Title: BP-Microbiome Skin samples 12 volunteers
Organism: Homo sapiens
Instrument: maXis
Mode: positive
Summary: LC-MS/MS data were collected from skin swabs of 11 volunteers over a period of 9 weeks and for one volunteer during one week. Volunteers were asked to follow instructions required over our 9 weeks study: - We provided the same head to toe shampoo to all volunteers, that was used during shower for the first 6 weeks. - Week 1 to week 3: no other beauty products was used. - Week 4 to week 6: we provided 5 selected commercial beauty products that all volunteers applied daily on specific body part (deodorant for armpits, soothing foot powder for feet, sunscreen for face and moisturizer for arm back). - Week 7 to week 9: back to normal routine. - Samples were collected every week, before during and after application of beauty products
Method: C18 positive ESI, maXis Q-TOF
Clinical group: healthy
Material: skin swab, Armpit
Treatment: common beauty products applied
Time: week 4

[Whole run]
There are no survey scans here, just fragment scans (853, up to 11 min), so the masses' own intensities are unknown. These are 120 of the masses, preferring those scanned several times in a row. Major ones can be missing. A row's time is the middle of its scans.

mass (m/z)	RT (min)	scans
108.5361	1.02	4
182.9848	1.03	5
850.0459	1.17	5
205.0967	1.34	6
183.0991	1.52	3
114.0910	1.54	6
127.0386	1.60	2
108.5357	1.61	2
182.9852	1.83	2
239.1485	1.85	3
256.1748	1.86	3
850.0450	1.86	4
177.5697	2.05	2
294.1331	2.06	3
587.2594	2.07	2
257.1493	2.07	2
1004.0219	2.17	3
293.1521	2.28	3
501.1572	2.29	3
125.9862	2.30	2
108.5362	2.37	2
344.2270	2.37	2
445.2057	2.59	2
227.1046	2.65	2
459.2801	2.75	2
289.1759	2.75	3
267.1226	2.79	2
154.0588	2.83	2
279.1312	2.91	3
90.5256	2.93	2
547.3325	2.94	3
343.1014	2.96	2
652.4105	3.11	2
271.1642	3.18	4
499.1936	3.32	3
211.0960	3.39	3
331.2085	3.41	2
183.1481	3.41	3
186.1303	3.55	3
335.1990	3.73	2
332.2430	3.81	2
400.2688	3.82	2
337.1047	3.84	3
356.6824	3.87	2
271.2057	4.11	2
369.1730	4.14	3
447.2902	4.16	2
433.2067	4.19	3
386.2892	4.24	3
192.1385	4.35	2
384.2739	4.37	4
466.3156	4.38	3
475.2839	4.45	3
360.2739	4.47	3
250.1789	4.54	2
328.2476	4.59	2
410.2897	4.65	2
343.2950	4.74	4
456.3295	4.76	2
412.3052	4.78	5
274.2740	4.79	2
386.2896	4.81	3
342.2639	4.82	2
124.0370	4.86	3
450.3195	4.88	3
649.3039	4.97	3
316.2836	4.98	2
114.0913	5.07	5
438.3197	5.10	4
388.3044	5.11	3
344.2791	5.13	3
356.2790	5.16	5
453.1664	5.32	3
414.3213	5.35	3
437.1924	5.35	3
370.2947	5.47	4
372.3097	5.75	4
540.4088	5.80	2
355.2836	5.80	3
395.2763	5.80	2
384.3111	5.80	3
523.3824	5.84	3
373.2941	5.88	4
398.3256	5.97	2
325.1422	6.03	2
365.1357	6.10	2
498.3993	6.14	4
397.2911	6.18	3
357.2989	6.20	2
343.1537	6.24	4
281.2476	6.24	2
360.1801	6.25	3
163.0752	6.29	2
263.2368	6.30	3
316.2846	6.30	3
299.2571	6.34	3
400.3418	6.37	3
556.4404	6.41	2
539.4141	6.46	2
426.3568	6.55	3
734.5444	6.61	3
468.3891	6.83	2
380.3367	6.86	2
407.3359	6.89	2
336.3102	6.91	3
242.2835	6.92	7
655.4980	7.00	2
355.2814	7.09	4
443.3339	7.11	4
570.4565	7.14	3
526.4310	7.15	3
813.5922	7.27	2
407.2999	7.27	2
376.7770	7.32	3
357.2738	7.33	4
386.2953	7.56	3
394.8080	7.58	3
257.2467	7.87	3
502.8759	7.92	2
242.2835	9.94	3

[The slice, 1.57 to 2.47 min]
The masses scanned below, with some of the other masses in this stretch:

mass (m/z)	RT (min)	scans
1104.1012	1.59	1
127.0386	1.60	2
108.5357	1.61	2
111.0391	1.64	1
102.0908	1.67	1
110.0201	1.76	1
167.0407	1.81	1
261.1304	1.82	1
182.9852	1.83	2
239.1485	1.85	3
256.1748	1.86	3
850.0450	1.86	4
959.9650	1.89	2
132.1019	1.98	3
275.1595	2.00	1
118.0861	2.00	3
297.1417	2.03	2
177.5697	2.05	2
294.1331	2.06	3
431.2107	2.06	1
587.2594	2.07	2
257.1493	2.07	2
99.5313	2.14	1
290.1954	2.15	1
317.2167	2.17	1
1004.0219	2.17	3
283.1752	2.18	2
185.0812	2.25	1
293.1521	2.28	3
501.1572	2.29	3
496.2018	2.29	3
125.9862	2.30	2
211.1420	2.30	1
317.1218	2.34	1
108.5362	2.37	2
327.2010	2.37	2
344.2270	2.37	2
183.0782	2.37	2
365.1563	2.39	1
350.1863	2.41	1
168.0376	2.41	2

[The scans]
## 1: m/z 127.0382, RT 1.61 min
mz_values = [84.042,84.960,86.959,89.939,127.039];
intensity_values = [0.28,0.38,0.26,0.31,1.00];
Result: Tentative composition C6H7O3+. This scan alone may not settle the call. Much of the strong signal is not assigned to this ion.

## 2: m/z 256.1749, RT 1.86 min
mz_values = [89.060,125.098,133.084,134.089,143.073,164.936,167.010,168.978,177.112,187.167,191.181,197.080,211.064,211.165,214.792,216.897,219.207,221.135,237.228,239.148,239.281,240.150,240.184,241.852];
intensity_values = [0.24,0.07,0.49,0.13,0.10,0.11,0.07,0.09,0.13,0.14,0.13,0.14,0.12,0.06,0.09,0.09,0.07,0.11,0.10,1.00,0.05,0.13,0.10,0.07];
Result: Ion formula C10H26NO6+; adduct and structure open. This scan alone may not settle the call.

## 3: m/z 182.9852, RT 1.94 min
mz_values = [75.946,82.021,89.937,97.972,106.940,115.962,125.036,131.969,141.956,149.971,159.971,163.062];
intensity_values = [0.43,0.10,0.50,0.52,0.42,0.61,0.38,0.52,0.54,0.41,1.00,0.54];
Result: Likely inorganic or metal-containing ion. This scan alone may not settle the call. Confidence 0.78.

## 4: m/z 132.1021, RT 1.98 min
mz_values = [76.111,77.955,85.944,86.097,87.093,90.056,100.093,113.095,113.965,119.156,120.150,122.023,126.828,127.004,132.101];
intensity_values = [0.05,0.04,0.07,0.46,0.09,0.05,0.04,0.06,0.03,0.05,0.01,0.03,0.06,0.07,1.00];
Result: Likely formula C6H13NO2 ([M+H]+, ion C6H14NO2+). Confidence 0.88. Likely class: Carboxylic acids and derivatives.
Possible structures for C6H13NO2 [M+H]+ (probability): 9% Isoleucine, CCC(C)C(N)C(=O)O | 5% Leucine, CC(C)CC(N)C(=O)O | 5% 2-(propylamino)propanoic acid, CCCNC(C)C(=O)O | 81% other
Assigned peaks: 86.097 C5H12N+ loss of CH2O2 | 90.056 C3H8NO2+ loss of C3H6 | 132.101 precursor

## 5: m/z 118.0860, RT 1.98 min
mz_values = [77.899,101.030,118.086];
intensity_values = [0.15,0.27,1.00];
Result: Tentative composition C5H12NO2+. This scan alone may not settle the call.

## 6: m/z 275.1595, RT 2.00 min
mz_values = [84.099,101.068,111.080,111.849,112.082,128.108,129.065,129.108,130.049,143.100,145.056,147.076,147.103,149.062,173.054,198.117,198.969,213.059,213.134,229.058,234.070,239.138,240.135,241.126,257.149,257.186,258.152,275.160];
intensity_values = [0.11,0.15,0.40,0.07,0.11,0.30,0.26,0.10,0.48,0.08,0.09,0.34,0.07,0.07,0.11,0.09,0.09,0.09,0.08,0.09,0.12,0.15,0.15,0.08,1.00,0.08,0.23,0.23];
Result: Tentatively N(2)-(3-hydroxy-3-methylhexanoyl)-glutamine, CCCC(C)(O)CC(=O)NC(CCC(N)=O)C(=O)O (C12H22N2O5, [M+H]+). Confidence 0.56.
Possible structures for C12H22N2O5 [M+H]+ (probability): 56% N(2)-(3-hydroxy-3-methylhexanoyl)-glutamine, CCCC(C)(O)CC(=O)NC(CCC(N)=O)C(=O)O | 44% other
Assigned peaks: 111.080 C7H11O+ | 128.108 C7H14NO+ | 129.065 C5H9N2O2+ | 130.049 C5H8NO3+ | 147.076 C5H11N2O3+ | 147.103 C7H15O3+ | 173.054 C6H9N2O4+ | 239.138 C12H19N2O3+ loss of 2 H2O | 257.149 C12H21N2O4+ loss of H2O | 275.160 precursor

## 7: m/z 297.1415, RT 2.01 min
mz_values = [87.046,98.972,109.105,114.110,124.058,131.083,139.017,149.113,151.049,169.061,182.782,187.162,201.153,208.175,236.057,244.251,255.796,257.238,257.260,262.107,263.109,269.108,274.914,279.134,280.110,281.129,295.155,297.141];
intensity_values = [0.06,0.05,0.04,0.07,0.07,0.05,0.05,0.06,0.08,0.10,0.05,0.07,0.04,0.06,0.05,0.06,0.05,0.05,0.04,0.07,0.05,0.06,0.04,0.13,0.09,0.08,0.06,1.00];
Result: Elutes with scan 6, and the two masses fit one molecule, C12H22N2O5, as [M+H]+ there and [M+Na]+ here. That would make the ion C12H22N2NaO5+.

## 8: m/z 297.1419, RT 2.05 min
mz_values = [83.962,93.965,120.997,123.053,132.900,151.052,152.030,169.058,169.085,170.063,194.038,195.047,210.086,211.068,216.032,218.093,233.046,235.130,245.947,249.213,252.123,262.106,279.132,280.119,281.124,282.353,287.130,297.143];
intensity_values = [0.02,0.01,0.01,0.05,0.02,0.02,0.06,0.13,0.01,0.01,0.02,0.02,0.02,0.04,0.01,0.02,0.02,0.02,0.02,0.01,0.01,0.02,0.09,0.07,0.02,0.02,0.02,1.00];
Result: Comes out with scan 6, and together they fit one molecule, C12H22N2O5, as [M+H]+ there and [M+Na]+ here. The ion is then C12H22N2NaO5+.
Assigned peaks: 123.053 C4H8N2NaO+ | 169.058 C5H10N2NaO3+ | 211.068 C7H12N2NaO4+ loss of C5H10O | 252.123 C11H19NNaO4+ loss of CH3NO | 279.132 C12H20N2NaO4+ loss of H2O | 297.143 precursor

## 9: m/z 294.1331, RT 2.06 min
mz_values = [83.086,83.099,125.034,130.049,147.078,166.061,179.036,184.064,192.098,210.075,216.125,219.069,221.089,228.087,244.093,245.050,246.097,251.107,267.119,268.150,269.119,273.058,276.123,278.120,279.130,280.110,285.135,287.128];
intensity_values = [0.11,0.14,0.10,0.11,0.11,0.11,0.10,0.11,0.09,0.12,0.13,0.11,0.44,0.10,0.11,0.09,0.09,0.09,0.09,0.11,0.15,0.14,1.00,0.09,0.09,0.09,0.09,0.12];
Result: Tentative composition C15H20NO5+.

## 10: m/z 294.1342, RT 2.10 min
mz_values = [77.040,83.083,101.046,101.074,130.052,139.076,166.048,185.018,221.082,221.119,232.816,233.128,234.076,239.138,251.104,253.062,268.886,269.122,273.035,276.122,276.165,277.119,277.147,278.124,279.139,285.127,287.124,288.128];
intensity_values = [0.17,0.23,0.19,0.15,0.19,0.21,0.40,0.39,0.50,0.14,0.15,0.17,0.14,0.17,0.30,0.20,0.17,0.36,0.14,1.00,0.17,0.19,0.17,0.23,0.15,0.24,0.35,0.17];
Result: Tentative composition C15H20NO5+. Much of the strong signal is not assigned to this ion.

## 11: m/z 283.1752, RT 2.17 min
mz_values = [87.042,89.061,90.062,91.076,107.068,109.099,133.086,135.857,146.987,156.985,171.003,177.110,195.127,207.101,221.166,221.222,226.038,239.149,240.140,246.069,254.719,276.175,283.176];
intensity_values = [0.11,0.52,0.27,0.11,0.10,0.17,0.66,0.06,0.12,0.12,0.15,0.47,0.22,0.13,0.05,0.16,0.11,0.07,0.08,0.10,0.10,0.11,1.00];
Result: [M+H]+ of C12H26O7; a weak lead is Hexaethylene glycol, OCCOCCOCCOCCOCCOCCO or something close to it.

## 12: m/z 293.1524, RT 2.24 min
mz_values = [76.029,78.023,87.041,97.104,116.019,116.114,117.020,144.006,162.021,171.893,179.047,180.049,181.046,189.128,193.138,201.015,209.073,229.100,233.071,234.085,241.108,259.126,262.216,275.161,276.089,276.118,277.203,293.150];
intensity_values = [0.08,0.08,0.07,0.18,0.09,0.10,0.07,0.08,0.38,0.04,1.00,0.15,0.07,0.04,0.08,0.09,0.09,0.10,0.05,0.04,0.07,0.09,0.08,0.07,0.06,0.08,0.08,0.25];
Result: [M+H]+ of C12H24N2O4S; a weak lead is S-(1-hydroxy-3-methylhexan-3-yl)-cysteinylglycine, CCCC(C)(CCO)SCC(N)C(=O)NCC(=O)O or something close to it. Confidence 0.68. Likely class: Carboxylic acids and derivatives.
Assigned peaks: 162.021 C5H8NO3S+ | 179.047 C5H11N2O3S+ | 193.138 C8H21N2OS+ | 209.073 C10H13N2OS+ | 229.100 C10H17N2O2S+ | 293.150 precursor

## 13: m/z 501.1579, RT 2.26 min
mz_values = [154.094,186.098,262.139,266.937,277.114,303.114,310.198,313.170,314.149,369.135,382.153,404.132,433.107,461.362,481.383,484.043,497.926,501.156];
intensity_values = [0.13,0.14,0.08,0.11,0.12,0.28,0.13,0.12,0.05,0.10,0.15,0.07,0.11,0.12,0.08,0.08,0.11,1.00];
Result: Tentative composition C20H30NaO13+. Another ion of the same compound would help confirm this.

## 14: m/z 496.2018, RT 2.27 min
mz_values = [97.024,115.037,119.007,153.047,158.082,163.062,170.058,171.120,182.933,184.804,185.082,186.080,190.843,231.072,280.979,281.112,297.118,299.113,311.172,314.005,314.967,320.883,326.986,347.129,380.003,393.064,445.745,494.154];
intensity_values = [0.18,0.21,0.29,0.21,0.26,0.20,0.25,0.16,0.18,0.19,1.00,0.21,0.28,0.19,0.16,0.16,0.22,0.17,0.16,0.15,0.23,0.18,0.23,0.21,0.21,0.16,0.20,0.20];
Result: Tentative composition C20H34NO13+. This scan alone may not settle the call. Much of the strong signal is not assigned to this ion.

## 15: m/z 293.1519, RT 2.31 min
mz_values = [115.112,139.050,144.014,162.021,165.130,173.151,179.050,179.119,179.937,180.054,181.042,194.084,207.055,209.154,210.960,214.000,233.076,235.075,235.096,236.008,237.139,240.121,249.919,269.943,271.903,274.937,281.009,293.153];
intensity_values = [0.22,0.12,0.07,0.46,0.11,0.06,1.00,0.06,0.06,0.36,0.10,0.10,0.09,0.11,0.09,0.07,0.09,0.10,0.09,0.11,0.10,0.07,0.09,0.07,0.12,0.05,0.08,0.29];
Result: Tentative composition C12H25N2O4S+. Confidence 0.57.
Possible structures for C12H24N2O4S [M+H]+ (probability): 38% S-(1-hydroxy-3-methylhexan-3-yl)-cysteinylglycine, CCCC(C)(CCO)SCC(N)C(=O)NCC(=O)O | 62% other
Assigned peaks: 115.112 C7H15O+ | 139.050 C6H7N2O2+ | 162.021 C5H8NO3S+ | 179.050 C5H11N2O3S+ | 179.119 C10H15N2O+ | 194.084 C7H16NO3S+ loss of C5H9NO | 235.075 C8H15N2O4S+ loss of C4H10 | 293.153 precursor

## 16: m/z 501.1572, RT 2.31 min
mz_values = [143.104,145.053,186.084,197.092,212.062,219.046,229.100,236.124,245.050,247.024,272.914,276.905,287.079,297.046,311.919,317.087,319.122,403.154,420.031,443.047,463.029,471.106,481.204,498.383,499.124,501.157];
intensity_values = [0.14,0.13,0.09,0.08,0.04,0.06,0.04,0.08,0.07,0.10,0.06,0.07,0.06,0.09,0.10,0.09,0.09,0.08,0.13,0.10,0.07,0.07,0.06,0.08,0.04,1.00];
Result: Tentative composition C20H30NaO13+. Another ion of the same compound would help confirm this.

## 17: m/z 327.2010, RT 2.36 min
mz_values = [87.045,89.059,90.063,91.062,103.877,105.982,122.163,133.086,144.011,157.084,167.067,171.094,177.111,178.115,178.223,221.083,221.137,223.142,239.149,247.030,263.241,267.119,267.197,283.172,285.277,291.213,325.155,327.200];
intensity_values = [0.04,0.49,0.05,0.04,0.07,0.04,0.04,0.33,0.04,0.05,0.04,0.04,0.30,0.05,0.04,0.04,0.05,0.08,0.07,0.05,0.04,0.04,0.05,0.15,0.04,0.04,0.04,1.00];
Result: heptaethylene glycol, OCCOCCOCCOCCOCCOCCOCCO; C14H30O8, [M+H]+. No standard was run. Confidence 0.93. Likely class: Organooxygen compounds. This scan alone may not settle the call.
Possible structures for C14H30O8 [M+H]+ (probability): 93% heptaethylene glycol, OCCOCCOCCOCCOCCOCCOCCO | 7% other
Assigned peaks: 87.045 C4H7O2+ | 89.059 C4H9O2+ (piece *CCOCCO) | 133.086 C6H13O3+ (piece *CCOCCOCCO) | 177.111 C8H17O4+ (piece *CCOCCOCCOCCO) | 221.137 C10H21O5+ (piece *CCOCCOCCOCCOCCO) | 239.149 C10H23O6+ (piece *OCCOCCOCCOCCOCCO) | 327.200 precursor

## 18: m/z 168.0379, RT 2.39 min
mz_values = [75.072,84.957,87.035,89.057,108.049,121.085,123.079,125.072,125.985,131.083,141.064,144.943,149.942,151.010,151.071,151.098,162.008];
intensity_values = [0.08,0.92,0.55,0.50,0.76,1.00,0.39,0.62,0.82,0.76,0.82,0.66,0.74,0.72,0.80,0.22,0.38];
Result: Losses from the precursor: NH3 to 151.010.

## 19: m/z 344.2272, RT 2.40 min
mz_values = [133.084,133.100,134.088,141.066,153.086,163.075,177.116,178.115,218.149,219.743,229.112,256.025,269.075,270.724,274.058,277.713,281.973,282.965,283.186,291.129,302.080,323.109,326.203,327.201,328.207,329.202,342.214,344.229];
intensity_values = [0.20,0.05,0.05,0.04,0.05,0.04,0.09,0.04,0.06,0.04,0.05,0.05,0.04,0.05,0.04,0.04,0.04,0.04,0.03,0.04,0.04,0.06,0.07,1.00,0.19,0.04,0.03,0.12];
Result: Appears at about the same time as scan 17, and the two masses fit one molecule, C14H30O8, as [M+H]+ there and [M+NH4]+ here. heptaethylene glycol, OCCOCCOCCOCCOCCOCCOCCO; C14H30O8, [M+NH4]+. No standard was run. This scan alone may not settle the call. Confidence 0.91.
Possible structures for C14H30O8 [M+NH4]+ (probability): 91% heptaethylene glycol, OCCOCCOCCOCCOCCOCCOCCO | 9% other
Assigned peaks: 133.084 C6H13O3+ (piece *CCOCCOCCO) | 133.100 C10H13+ | 327.201 C14H31O8+ loss of NH3 | 344.229 precursor

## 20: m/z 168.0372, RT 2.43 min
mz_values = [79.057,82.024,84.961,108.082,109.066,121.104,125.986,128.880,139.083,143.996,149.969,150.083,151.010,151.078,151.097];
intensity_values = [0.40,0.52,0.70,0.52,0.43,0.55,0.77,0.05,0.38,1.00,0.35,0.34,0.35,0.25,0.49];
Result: Losses from the precursor: NH3 to 151.010.

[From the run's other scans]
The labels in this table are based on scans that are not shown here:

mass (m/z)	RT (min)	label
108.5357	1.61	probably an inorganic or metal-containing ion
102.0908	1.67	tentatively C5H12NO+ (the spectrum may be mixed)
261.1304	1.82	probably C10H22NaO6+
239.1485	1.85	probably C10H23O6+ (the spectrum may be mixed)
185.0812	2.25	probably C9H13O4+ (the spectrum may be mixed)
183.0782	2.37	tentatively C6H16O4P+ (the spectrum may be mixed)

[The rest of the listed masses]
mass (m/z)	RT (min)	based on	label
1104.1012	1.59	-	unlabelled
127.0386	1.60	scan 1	tentatively C6H7O3+ (the spectrum may be mixed)
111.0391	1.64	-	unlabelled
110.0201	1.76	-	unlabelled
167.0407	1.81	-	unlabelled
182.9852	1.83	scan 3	probably an inorganic or metal-containing ion
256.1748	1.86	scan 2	probably C10H26NO6+
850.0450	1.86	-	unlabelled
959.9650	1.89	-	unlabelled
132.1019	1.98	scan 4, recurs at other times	probably C6H13NO2 [M+H]+ (perhaps background, or a peak's tail)
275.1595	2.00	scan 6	tentatively N(2)-(3-hydroxy-3-methylhexanoyl)-glutamine, C12H22N2O5 [M+H]+
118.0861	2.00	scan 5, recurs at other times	tentatively C5H12NO2+ (perhaps background, or a peak's tail)
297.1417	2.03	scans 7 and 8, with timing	probably [M+Na]+ of the molecule that gives 275.1595 (tentatively N(2)-(3-hydroxy-3-methylhexanoyl)-glutamine)
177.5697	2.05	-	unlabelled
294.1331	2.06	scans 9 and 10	tentatively C15H20NO5+
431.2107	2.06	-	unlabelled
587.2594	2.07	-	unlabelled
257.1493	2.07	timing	probably [M+H-H2O]+ of the molecule that gives 275.1595 (tentatively N(2)-(3-hydroxy-3-methylhexanoyl)-glutamine)
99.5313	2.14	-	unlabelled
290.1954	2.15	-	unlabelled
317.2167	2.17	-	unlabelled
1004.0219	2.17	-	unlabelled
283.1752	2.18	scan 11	tentatively Hexaethylene glycol or an isomer, C12H26O7 [M+H]+, usually a lab contaminant
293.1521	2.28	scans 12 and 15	tentatively S-(1-hydroxy-3-methylhexan-3-yl)-cysteinylglycine or an isomer, C12H24N2O4S [M+H]+
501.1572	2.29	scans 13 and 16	tentatively C20H30NaO13+
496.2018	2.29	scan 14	tentatively C20H34NO13+ (the spectrum may be mixed)
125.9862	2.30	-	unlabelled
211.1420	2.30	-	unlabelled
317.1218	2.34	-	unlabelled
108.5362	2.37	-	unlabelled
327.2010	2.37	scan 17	likely heptaethylene glycol, C14H30O8 [M+H]+, usually a lab contaminant
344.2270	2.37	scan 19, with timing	probably [M+NH4]+ of the molecule that gives 327.2010 (likely heptaethylene glycol), usually a lab contaminant
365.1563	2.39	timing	probably [M+K]+ of the molecule that gives 327.2010 (likely heptaethylene glycol), usually a lab contaminant
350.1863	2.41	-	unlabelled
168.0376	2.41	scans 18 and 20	unlabelled

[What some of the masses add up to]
- At 2.00 min, 3 masses probably come from one molecule, tentatively N(2)-(3-hydroxy-3-methylhexanoyl)-glutamine (C12H22N2O5): 275.1595 [M+H]+, 297.1417 [M+Na]+ and 257.1493 [M+H-H2O]+.
- At 2.37 min, 3 masses probably come from one molecule, likely heptaethylene glycol (C14H30O8), usually a lab contaminant: 327.2010 [M+H]+, 344.2270 [M+NH4]+ and 365.1563 [M+K]+.